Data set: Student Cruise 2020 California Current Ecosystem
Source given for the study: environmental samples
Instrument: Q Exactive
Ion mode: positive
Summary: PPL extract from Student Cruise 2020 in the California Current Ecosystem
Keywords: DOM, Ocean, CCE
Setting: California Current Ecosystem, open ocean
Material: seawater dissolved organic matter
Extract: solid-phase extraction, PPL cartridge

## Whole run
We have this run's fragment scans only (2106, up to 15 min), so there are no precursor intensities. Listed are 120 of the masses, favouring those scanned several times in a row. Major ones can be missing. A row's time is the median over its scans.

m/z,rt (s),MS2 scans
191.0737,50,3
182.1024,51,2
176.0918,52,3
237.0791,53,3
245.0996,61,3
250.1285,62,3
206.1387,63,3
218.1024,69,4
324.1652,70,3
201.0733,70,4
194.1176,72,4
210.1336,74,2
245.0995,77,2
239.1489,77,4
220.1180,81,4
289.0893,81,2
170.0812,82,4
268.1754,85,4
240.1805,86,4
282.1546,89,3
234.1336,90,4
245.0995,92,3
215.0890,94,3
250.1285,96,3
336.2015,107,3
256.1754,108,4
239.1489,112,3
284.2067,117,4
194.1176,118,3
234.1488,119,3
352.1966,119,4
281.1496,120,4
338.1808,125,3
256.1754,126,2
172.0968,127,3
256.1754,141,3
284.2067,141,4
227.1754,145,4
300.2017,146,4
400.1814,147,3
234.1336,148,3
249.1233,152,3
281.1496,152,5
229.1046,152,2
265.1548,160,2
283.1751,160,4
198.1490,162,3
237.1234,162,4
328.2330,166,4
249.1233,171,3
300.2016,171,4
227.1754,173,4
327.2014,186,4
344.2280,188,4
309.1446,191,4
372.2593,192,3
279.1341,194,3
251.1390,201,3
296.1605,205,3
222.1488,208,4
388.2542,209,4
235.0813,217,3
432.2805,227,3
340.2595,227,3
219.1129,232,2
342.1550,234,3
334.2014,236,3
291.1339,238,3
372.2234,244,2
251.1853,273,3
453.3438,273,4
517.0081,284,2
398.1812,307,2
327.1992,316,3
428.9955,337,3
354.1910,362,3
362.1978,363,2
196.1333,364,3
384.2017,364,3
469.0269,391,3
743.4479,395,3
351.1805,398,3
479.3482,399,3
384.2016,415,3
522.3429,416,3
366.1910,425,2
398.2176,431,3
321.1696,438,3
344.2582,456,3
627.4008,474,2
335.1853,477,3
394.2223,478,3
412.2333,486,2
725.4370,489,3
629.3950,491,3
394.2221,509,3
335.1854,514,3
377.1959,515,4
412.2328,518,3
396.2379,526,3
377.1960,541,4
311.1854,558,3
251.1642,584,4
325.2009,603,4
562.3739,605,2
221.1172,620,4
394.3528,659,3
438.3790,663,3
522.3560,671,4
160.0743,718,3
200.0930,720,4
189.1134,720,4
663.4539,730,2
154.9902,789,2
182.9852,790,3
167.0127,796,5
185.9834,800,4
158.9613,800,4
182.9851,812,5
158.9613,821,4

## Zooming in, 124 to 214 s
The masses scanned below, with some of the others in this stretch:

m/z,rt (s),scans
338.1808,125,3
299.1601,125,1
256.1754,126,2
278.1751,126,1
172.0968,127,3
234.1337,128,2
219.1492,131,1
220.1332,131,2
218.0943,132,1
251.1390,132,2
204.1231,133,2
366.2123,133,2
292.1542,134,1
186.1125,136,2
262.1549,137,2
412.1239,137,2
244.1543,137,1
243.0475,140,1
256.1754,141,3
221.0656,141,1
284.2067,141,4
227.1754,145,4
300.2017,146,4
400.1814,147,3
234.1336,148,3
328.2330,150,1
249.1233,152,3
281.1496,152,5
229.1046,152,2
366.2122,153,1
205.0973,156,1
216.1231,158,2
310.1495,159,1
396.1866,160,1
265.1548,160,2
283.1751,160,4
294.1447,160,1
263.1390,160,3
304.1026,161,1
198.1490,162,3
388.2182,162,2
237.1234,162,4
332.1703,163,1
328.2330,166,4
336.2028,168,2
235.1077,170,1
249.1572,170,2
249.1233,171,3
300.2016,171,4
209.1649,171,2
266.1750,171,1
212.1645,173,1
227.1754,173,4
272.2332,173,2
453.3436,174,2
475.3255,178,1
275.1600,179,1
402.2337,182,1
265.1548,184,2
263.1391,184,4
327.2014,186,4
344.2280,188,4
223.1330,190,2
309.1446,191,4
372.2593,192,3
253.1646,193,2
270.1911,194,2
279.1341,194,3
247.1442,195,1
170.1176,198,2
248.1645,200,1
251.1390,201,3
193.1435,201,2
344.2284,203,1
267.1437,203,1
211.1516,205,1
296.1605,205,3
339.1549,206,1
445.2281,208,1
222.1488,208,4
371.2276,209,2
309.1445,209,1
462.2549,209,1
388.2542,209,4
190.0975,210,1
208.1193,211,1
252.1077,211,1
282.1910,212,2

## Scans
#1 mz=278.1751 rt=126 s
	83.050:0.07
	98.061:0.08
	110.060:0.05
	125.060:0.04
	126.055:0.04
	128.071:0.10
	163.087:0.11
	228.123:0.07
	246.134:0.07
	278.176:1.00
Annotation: Composition C16H24NO3+; not identified further.
Peak assignments: m/z 278.176 C16H24NO3+ precursor | m/z 128.071 C6H10NO2+ | m/z 126.055 C6H8NO2+ | m/z 125.060 C7H9O2+ | m/z 110.060 C6H8NO+ | m/z 98.061 C5H8NO+ | m/z 83.050 C5H7O+

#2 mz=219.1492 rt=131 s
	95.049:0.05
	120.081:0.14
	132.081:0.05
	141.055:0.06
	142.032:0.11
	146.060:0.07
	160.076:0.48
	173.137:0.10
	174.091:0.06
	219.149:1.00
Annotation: Ion formula probably C13H19N2O+. Class: Indoles and derivatives.
Peak assignments: m/z 219.149 C13H19N2O+ precursor | m/z 174.091 C11H12NO+ (loss of C2H7N) | m/z 160.076 C10H10NO+ (loss of C3H9N) | m/z 146.060 C9H8NO+ (loss of C4H11N) | m/z 132.081 C9H10N+ (loss of C4H9NO) | m/z 120.081 C8H10N+ (loss of C5H9NO) | m/z 95.049 C6H7O+
Chance of each structure: Cinobufotenine, C[N+](C)(C)CCc1c[nH]c2ccc(O)cc12 as [M]+ 0.23 | N-despropyl ropinirole, CCCNCCc1cccc2c1CC(=O)N2 as [M+H]+ 0.07 | other 0.70

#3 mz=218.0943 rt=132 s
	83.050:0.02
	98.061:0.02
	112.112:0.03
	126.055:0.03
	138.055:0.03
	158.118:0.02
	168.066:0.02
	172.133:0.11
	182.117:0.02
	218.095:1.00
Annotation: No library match. No formula scored well. Neutral losses: HCl to 182.117. Small ions: 158.118 C8H16NO2+, 138.055 C7H8NO2+, 126.055 C6H8NO2+, 112.112 C7H14N+, 98.061 C5H8NO+, 83.050 C5H7O+.

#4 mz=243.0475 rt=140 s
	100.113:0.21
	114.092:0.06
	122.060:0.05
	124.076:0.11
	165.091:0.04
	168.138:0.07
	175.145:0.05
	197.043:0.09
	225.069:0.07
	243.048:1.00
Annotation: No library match. No formula scored well. Neutral losses: CH2O2 to 197.043. Small ions: 122.060 C7H8NO+.

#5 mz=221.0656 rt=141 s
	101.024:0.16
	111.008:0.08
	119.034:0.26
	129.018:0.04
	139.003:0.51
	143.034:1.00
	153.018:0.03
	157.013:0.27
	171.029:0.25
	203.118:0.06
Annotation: Likely dimethyl citrate, COC(=O)CC(O)(CC(=O)O)C(=O)OC or a close isomer (C8H12O7, [M+H]+). Class: Carboxylic acids and derivatives.
Peak assignments: m/z 171.029 C7H7O5+ | m/z 157.013 C6H5O5+ | m/z 143.034 C6H7O4+ (loss of C2H6O3) | m/z 129.018 C5H5O4+ (loss of C3H8O3) | m/z 119.034 C4H7O4+ | m/z 111.008 C5H3O3+ | m/z 101.024 C4H5O3+
Chance of each structure for C8H12O7 [M+H]+: dimethyl citrate, COC(=O)CC(O)(CC(=O)O)C(=O)OC 0.32 | Citronensauredimethylester, COC(=O)CC(O)(CC(=O)OC)C(=O)O 0.25 | 3-methoxy-3-methoxycarbonylpentanedioic acid, COC(=O)C(CC(=O)O)(CC(=O)O)OC 0.05 | other 0.38

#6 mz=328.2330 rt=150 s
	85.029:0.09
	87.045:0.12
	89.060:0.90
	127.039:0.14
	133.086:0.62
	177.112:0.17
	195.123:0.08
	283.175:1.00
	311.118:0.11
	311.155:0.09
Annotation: Tentatively CCOCCOCCOCCOCCOCCOCCO (C14H30O7, [M+NH4]+). Class: Organooxygen compounds.
Peak assignments: m/z 283.175 C12H27O7+ (loss of C2H7N) | m/z 195.123 C8H19O5+ | m/z 177.112 C8H17O4+ | m/z 127.039 C6H7O3+ | m/z 89.060 C4H9O2+ | m/z 87.045 C4H7O2+ | m/z 85.029 C4H5O2+
Chance of each structure for C14H30O7 [M+NH4]+: CCOCCOCCOCCOCCOCCOCCO 0.58 | other 0.42

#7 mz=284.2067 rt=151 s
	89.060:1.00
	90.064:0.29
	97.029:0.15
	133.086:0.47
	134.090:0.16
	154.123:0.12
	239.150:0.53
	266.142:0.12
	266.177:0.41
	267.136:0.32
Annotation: Ion C12H30NO6+, likely [M+NH4]+ of C12H26O6; structure open. Class: Organooxygen compounds. A better scan would help confirm this.
Peak assignments: m/z 239.150 C10H23O6+ (loss of C2H7N) | m/z 154.123 C9H16NO+ | m/z 97.029 C5H5O2+ | m/z 89.060 C4H9O2+
Chance of each structure for C12H26O6 [M+NH4]+: 3,6,9,12,15-Pentaoxaheptadecan-1-ol, CCOCCOCCOCCOCCOCCO 0.49 | other 0.51

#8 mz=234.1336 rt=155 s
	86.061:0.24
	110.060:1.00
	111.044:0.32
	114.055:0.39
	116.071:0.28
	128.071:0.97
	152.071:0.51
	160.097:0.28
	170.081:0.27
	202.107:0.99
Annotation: [M+H]+ of C10H19NO5; a weak lead is N-(4-hydroxy-5,6-dimethoxy-2-methyloxan-3-yl)acetamide, COC1OC(C)C(NC(C)=O)C(O)C1OC or something close to it. Class: Organooxygen compounds.
Peak assignments: m/z 202.107 C9H16NO4+ (loss of CH4O) | m/z 170.081 C8H12NO3+ | m/z 160.097 C7H14NO3+ (loss of C3H6O2) | m/z 152.071 C8H10NO2+ | m/z 128.071 C6H10NO2+ | m/z 116.071 C5H10NO2+ | m/z 114.055 C5H8NO2+ | m/z 111.044 C6H7O2+ | m/z 110.060 C6H8NO+ | m/z 86.061 C4H8NO+

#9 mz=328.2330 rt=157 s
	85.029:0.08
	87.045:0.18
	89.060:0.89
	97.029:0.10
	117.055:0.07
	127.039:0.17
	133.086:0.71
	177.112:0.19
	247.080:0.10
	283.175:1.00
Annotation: Tentatively CCOCCOCCOCCOCCOCCOCCO (C14H30O7, [M+NH4]+). Class: Organooxygen compounds.
Peak assignments: m/z 283.175 C12H27O7+ (loss of C2H7N) | m/z 177.112 C8H17O4+ | m/z 127.039 C6H7O3+ | m/z 117.055 C5H9O3+ | m/z 97.029 C5H5O2+ | m/z 89.060 C4H9O2+ | m/z 87.045 C4H7O2+ | m/z 85.029 C4H5O2+
Chance of each structure for C14H30O7 [M+NH4]+: CCOCCOCCOCCOCCOCCOCCO 0.59 | other 0.41

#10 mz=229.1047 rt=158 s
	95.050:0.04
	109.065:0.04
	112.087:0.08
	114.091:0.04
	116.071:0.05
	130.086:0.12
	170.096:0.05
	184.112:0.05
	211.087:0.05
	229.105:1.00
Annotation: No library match. No formula scored well. Small ions: 112.087 C5H10N3+.

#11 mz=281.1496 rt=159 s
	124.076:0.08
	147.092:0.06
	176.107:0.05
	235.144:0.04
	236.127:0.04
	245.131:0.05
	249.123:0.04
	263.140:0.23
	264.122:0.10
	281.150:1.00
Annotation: Ion formula probably C14H21N2O4+.
Peak assignments: m/z 281.150 C14H21N2O4+ precursor | m/z 263.140 C14H19N2O3+ (loss of H2O) | m/z 235.144 C13H19N2O2+ (loss of CH2O2) | m/z 176.107 C11H14NO+ | m/z 147.092 C9H11N2+ | m/z 124.076 C7H10NO+

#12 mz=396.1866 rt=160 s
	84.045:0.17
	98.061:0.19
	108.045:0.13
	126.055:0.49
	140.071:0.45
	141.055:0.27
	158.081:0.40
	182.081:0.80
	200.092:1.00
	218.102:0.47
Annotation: Ion C16H30NO10+, likely [M+H]+ of C16H29NO10; structure open. Class: Organooxygen compounds.
Peak assignments: m/z 218.102 C9H16NO5+ | m/z 200.092 C9H14NO4+ | m/z 182.081 C9H12NO3+ | m/z 158.081 C7H12NO3+ | m/z 141.055 C7H9O3+ | m/z 140.071 C7H10NO2+ | m/z 126.055 C6H8NO2+ | m/z 108.045 C6H6NO+ | m/z 98.061 C5H8NO+ | m/z 84.045 C4H6NO+

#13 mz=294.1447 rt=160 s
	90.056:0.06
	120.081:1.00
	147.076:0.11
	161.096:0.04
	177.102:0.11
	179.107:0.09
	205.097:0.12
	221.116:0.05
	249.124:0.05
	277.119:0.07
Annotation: Ion C14H20N3O4+, likely [M+H]+ of C14H19N3O4; structure open.
Peak assignments: m/z 277.119 C14H17N2O4+ (loss of NH3) | m/z 249.124 C13H17N2O3+ (loss of CH3NO) | m/z 205.097 C11H13N2O2+ (loss of C3H7NO2) | m/z 179.107 C11H15O2+ | m/z 177.102 C10H13N2O+ | m/z 161.096 C11H13O+ | m/z 147.076 C5H11N2O3+ | m/z 120.081 C8H10N+ | m/z 90.056 C3H8NO2+

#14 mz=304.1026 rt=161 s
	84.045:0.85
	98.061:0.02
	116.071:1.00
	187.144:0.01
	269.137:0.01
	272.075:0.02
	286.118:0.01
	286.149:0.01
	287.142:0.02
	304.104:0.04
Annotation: The ion is best explained as C12H18NO8+.

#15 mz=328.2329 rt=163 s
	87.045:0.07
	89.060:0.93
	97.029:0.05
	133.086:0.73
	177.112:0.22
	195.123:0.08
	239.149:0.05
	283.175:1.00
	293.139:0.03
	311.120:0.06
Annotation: Tentatively CCOCCOCCOCCOCCOCCOCCO (C14H30O7, [M+NH4]+). Class: Organooxygen compounds.
Peak assignments: m/z 283.175 C12H27O7+ (loss of C2H7N) | m/z 239.149 C10H23O6+ (loss of C4H11NO) | m/z 195.123 C8H19O5+ | m/z 177.112 C8H17O4+ | m/z 97.029 C5H5O2+ | m/z 89.060 C4H9O2+ | m/z 87.045 C4H7O2+
Chance of each structure for C14H30O7 [M+NH4]+: CCOCCOCCOCCOCCOCCOCCO 0.61 | other 0.39

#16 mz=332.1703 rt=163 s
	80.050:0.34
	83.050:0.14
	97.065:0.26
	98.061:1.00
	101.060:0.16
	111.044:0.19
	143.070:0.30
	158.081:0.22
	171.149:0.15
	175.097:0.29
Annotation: Composition C15H26NO7+; not identified further.
Peak assignments: m/z 175.097 C8H15O4+ | m/z 158.081 C7H12NO3+ | m/z 143.070 C7H11O3+ | m/z 111.044 C6H7O2+ | m/z 101.060 C5H9O2+ | m/z 98.061 C5H8NO+ | m/z 97.065 C6H9O+ | m/z 83.050 C5H7O+ | m/z 80.050 C5H6N+

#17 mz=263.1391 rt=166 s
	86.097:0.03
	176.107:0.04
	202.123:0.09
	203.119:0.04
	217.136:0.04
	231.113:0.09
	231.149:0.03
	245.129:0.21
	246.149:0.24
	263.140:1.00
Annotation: Composition C14H19N2O3+; not identified further.
Peak assignments: m/z 263.140 C14H19N2O3+ precursor | m/z 245.129 C14H17N2O2+ (loss of H2O) | m/z 231.113 C13H15N2O2+ (loss of CH4O) | m/z 203.119 C12H15N2O+ (loss of C2H4O2) | m/z 202.123 C13H16NO+ (loss of CH3NO2) | m/z 176.107 C11H14NO+ (loss of C3H5NO2) | m/z 86.097 C5H12N+

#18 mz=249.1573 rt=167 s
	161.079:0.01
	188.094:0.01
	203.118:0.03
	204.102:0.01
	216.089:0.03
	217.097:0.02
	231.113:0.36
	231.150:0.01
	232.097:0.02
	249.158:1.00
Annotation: Composition C12H22N2NaO2+; not identified further. Another ion of the same compound would help confirm this.

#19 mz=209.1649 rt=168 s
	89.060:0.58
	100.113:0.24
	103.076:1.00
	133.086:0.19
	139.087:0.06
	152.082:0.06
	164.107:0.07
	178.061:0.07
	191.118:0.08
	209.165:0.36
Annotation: Composition C12H21N2O+; not identified further. A better scan would help confirm this. Some main peaks are unassigned, so the spectrum may be mixed.

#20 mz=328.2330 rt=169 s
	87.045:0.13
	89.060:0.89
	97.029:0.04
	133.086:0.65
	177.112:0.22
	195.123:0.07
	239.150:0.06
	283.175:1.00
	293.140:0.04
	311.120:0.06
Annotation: Tentatively CCOCCOCCOCCOCCOCCOCCO (C14H30O7, [M+NH4]+). Class: Organooxygen compounds.
Peak assignments: m/z 283.175 C12H27O7+ (loss of C2H7N) | m/z 239.150 C10H23O6+ (loss of C4H11NO) | m/z 195.123 C8H19O5+ | m/z 177.112 C8H17O4+ | m/z 97.029 C5H5O2+ | m/z 89.060 C4H9O2+ | m/z 87.045 C4H7O2+
Chance of each structure for C14H30O7 [M+NH4]+: CCOCCOCCOCCOCCOCCOCCO 0.61 | other 0.39

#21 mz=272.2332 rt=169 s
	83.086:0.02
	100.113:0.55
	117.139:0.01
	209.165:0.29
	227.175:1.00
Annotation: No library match. Candidate ion formulas, none certain: C14H30N3O2+ 0.80. Top candidate: [M+H]+ of C14H29N3O2. Under C14H30N3O2+: assigned product ions: 227.175 C12H23N2O2+, 209.165 C12H21N2O+, 100.113 C6H14N+. Neutral losses: C2H7N to 227.175.

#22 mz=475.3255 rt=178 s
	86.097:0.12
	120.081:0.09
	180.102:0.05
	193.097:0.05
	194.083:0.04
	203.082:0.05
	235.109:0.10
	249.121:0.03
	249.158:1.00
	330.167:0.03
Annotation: Ion formula probably C24H44N4NaO4+. Another ion of the same compound would help confirm this.
Peak assignments: m/z 249.158 C12H22N2NaO2+ | m/z 235.109 C12H15N2O3+ | m/z 203.082 C11H11N2O2+ | m/z 193.097 C10H13N2O2+ | m/z 180.102 C10H14NO2+ | m/z 120.081 C8H10N+ | m/z 86.097 C5H12N+

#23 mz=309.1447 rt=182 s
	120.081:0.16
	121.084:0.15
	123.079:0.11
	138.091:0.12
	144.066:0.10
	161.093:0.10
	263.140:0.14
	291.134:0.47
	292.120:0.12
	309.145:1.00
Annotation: Ion C15H21N2O5+, likely [M+H]+ of C15H20N2O5; structure open.
Peak assignments: m/z 309.145 C15H21N2O5+ precursor | m/z 291.134 C15H19N2O4+ (loss of H2O) | m/z 263.140 C14H19N2O3+ (loss of CH2O2) | m/z 161.093 C6H13N2O3+ | m/z 144.066 C6H10NO3+ | m/z 138.091 C8H12NO+ | m/z 120.081 C8H10N+

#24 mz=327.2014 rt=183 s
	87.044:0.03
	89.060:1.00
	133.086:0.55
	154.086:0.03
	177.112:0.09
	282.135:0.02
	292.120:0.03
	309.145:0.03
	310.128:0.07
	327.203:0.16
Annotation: [M+H]+ of C14H30O8; a weak lead is heptaethylene glycol, OCCOCCOCCOCCOCCOCCOCCO or something close to it.
Peak assignments: m/z 327.203 C14H31O8+ precursor | m/z 177.112 C8H17O4+ | m/z 89.060 C4H9O2+
Chance of each structure for C14H30O8 [M+H]+: heptaethylene glycol, OCCOCCOCCOCCOCCOCCOCCO 0.14 | other 0.86

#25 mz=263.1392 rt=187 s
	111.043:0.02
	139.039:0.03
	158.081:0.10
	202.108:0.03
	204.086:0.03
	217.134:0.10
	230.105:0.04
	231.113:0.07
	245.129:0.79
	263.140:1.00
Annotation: Ion C14H19N2O3+, likely [M+H]+ of C14H18N2O3; structure open.
Peak assignments: m/z 263.140 C14H19N2O3+ precursor | m/z 245.129 C14H17N2O2+ (loss of H2O) | m/z 231.113 C13H15N2O2+ (loss of CH4O) | m/z 217.134 C13H17N2O+ (loss of CH2O2) | m/z 158.081 C7H12NO3+

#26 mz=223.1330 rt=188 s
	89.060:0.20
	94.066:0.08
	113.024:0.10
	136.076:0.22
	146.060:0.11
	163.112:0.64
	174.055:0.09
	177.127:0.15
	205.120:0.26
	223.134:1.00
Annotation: Composition C13H19O3+; not identified further. A better scan would help confirm this.
Peak assignments: m/z 223.134 C13H19O3+ precursor | m/z 177.127 C12H17O+ (loss of CH2O2) | m/z 163.112 C11H15O+ (loss of C2H4O2) | m/z 113.024 C5H5O3+
Chance of each structure for C13H18O3 [M+H]+: CC12CCCC1=C(CCC(=O)O)C(=O)CC2 0.12 | CC(=O)C1C=C2C(C)(C)CC3OC3C2(C)O1 0.07 | other 0.81

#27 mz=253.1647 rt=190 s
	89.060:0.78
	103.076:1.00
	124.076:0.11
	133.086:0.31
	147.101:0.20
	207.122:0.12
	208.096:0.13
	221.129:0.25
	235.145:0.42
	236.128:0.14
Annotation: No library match. No formula scored well. Neutral losses: C2H6O to 207.122. Small ions: 124.076 C7H10NO+, 103.076 C5H11O2+, 89.060 C4H9O2+. Often a marker: 89.060 (polyethylene glycol unit); isomers are possible.

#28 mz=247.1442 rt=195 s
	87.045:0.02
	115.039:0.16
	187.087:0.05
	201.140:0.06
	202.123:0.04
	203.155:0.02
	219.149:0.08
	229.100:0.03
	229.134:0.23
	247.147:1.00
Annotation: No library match. No formula scored well. Neutral losses: H2O to 229.134, CO to 219.149, CH3NO to 202.123, CH2O2 to 201.140. Small ions: 87.045 C4H7O2+.

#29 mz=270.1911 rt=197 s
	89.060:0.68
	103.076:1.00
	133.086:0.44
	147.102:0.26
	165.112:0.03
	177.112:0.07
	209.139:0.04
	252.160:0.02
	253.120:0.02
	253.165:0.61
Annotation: C11H24O6, seen as [M+NH4]+; assigned to 2,5,8,11,14-Pentaoxahexadecan-16-ol, COCCOCCOCCOCCOCCO. Class: Organooxygen compounds.
Peak assignments: m/z 253.165 C11H25O6+ (loss of NH3) | m/z 209.139 C9H21O5+ (loss of C2H7NO) | m/z 177.112 C8H17O4+ | m/z 147.102 C7H15O3+ | m/z 103.076 C5H11O2+ | m/z 89.060 C4H9O2+
Chance of each structure for C11H24O6 [M+NH4]+: 2,5,8,11,14-Pentaoxahexadecan-16-ol, COCCOCCOCCOCCOCCO 0.95 | other 0.05

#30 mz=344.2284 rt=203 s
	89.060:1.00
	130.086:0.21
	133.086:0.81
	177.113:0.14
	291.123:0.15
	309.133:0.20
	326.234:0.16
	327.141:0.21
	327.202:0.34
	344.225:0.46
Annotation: Ion formula probably C14H34NO8+.
Peak assignments: m/z 344.225 C14H34NO8+ precursor | m/z 327.202 C14H31O8+ (loss of NH3) | m/z 177.113 C8H17O4+ | m/z 89.060 C4H9O2+

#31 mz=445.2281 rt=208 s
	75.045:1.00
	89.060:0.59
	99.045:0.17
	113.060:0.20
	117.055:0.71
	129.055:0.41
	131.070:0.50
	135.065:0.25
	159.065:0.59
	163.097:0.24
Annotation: Ion C18H37O12+, likely [M+H]+ of C18H36O12; structure open.
Peak assignments: m/z 163.097 C7H15O4+ | m/z 159.065 C7H11O4+ | m/z 135.065 C5H11O4+ | m/z 131.070 C6H11O3+ | m/z 129.055 C6H9O3+ | m/z 117.055 C5H9O3+ | m/z 113.060 C6H9O2+ | m/z 99.045 C5H7O2+ | m/z 89.060 C4H9O2+ | m/z 75.045 C3H7O2+

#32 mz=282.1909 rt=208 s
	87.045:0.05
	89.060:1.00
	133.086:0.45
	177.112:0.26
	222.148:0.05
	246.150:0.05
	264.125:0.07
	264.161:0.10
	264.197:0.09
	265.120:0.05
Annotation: Ion C12H28NO6+, likely [M+NH4]+ of C12H24O6; structure open.
Peak assignments: m/z 177.112 C8H17O4+ | m/z 89.060 C4H9O2+ | m/z 87.045 C4H7O2+
Chance of each structure for C12H24O6 [M+NH4]+: 18-Crown-6, C1COCCOCCOCCOCCOCCO1 0.12 | other 0.88

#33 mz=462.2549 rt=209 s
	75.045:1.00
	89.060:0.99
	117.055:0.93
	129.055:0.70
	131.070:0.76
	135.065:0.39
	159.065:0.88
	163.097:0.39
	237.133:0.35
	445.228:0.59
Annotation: Comes out with scan 31, and together they fit one molecule, C18H36O12, as [M+H]+ there and [M+NH4]+ here. So this ion is probably C18H40NO12+.
Peak assignments: m/z 237.133 C10H21O6+ | m/z 163.097 C7H15O4+ | m/z 159.065 C7H11O4+ | m/z 135.065 C5H11O4+ | m/z 131.070 C6H11O3+ | m/z 129.055 C6H9O3+ | m/z 117.055 C5H9O3+ | m/z 89.060 C4H9O2+ | m/z 75.045 C3H7O2+

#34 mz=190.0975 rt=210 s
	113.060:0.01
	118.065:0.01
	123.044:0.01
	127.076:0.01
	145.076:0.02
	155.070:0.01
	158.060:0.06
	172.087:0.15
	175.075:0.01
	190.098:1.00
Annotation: Composition C10H12N3O+; not identified further.
Peak assignments: m/z 190.098 C10H12N3O+ precursor | m/z 172.087 C10H10N3+ (loss of H2O) | m/z 145.076 C9H9N2+ (loss of CH3NO) | m/z 118.065 C8H8N+ (loss of C2H4N2O)

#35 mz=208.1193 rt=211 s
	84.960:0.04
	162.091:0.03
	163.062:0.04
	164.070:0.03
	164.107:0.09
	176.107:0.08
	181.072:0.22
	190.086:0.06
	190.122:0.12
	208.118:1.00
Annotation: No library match. No formula scored well. Neutral losses: C2H7N to 163.062. Small ions: 164.107 C10H14NO+.

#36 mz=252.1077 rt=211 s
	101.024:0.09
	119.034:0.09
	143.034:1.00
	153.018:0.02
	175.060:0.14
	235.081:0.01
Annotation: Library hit: Trimethyl citrate; C9H14O7; [M+NH4]+; COC(=O)CC(O)(CC(=O)OC)C(=O)OC. Class: Carboxylic acids and derivatives.
Peak assignments: m/z 175.060 C7H11O5+ (loss of C2H7NO2) | m/z 153.018 C7H5O4+ | m/z 143.034 C6H7O4+ | m/z 119.034 C4H7O4+ | m/z 101.024 C4H5O3+

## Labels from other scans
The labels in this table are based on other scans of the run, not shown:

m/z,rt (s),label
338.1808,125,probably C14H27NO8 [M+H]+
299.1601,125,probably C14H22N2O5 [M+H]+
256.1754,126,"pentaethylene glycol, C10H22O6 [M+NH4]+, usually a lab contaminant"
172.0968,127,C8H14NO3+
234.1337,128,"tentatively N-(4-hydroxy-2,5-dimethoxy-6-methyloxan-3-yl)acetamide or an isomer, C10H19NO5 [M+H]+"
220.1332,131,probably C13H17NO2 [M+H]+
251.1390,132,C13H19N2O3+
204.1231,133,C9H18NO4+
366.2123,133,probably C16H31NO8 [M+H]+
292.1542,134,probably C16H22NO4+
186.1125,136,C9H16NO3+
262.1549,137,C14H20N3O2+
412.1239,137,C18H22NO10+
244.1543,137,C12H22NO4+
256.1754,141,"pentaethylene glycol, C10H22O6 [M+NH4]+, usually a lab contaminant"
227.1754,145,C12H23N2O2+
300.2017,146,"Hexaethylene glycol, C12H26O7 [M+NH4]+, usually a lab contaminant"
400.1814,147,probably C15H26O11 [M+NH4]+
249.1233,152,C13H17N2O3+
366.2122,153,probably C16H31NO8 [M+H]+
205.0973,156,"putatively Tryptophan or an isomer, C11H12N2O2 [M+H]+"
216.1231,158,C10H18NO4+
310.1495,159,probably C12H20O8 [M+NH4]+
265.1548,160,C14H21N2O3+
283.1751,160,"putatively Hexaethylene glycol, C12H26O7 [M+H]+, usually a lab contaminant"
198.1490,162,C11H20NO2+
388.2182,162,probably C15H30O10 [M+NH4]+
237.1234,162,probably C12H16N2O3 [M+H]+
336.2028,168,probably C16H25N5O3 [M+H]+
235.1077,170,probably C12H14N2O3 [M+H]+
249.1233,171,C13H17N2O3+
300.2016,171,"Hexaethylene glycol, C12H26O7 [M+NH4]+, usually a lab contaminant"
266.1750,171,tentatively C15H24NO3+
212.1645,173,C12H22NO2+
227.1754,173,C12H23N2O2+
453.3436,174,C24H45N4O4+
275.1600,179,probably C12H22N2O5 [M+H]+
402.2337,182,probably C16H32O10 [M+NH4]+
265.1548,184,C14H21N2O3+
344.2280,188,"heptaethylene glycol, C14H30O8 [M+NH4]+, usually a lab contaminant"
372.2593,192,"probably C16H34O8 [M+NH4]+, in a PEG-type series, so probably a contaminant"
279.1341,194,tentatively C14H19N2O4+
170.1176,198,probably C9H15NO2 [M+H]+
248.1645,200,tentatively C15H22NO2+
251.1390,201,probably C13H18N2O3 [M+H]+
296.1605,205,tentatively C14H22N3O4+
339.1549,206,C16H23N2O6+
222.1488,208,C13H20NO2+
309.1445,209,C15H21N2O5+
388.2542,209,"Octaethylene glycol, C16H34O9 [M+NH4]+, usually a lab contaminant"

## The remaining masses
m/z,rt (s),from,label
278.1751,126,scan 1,C16H24NO3+
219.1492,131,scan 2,tentatively C13H19N2O+
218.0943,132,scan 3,no label
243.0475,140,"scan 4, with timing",probably [M+Na]+ of the molecule that gives 221.0656 (likely dimethyl citrate or an isomer)
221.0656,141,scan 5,"likely dimethyl citrate or an isomer, C8H12O7 [M+H]+"
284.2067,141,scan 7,"probably C12H26O6 [M+NH4]+, in a PEG-type series, so probably a contaminant"
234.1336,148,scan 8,"tentatively N-(4-hydroxy-5,6-dimethoxy-2-methyloxan-3-yl)acetamide or an isomer, C10H19NO5 [M+H]+"
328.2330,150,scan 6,"tentatively CCOCCOCCOCCOCCOCCOCCO, C14H30O7 [M+NH4]+, usually a lab contaminant"
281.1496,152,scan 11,tentatively C14H21N2O4+
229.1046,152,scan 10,no label
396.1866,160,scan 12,probably C16H29NO10 [M+H]+
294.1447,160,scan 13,probably C14H19N3O4 [M+H]+
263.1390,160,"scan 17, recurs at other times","C14H19N2O3+ (perhaps background, or a peak's tail)"
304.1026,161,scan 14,C12H18NO8+
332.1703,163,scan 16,C15H26NO7+
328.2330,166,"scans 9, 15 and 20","tentatively CCOCCOCCOCCOCCOCCOCCO, C14H30O7 [M+NH4]+, usually a lab contaminant"
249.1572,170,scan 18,probably C12H22N2NaO2+
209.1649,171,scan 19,probably C12H21N2O+ (the spectrum may be mixed)
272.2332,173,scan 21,no label
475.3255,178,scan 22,tentatively C24H44N4NaO4+
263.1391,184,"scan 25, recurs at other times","probably C14H18N2O3 [M+H]+ (perhaps background, or a peak's tail)"
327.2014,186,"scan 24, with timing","probably [M+H]+ of the molecule that gives 344.2280 (heptaethylene glycol), usually a lab contaminant"
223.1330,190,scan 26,probably C13H19O3+
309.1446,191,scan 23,probably C15H20N2O5 [M+H]+
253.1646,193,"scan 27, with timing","probably [M+H]+ of the molecule that gives 270.1911 (2,5,8,11,14-Pentaoxahexadecan-16-ol), usually a lab contaminant"
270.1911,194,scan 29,"2,5,8,11,14-Pentaoxahexadecan-16-ol, C11H24O6 [M+NH4]+, usually a lab contaminant"
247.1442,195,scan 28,no label
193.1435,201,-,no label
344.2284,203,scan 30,"tentatively C14H34NO8+, in a PEG-type series, so probably a contaminant"
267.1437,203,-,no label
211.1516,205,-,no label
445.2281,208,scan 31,probably C18H36O12 [M+H]+
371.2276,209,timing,"probably [M+H]+ of the molecule that gives 388.2542 (Octaethylene glycol), usually a lab contaminant"
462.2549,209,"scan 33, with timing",probably [M+NH4]+ of the molecule that gives 445.2281 (C18H36O12)
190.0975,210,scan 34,C10H12N3O+
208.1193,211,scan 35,no label
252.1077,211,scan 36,"putatively Trimethyl citrate, C9H14O7 [M+NH4]+"
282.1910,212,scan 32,"probably C12H24O6 [M+NH4]+, in a PEG-type series, so probably a contaminant"

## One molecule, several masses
- At 141 s, 2 masses probably come from one molecule, likely dimethyl citrate or an isomer (C8H12O7): 221.0656 [M+H]+ and 243.0475 [M+Na]+.
- At 188 s, 2 masses probably come from one molecule, heptaethylene glycol (C14H30O8), usually a lab contaminant: 344.2280 [M+NH4]+ and 327.2014 [M+H]+.
- At 194 s, 2 masses probably come from one molecule, 2,5,8,11,14-Pentaoxahexadecan-16-ol (C11H24O6), usually a lab contaminant: 270.1911 [M+NH4]+ and 253.1646 [M+H]+.
- At 208 s, 2 masses probably come from one molecule, C18H36O12: 445.2281 [M+H]+ and 462.2549 [M+NH4]+.
- At 209 s, 2 masses probably come from one molecule, Octaethylene glycol (C16H34O9), usually a lab contaminant: 388.2542 [M+NH4]+ and 371.2276 [M+H]+.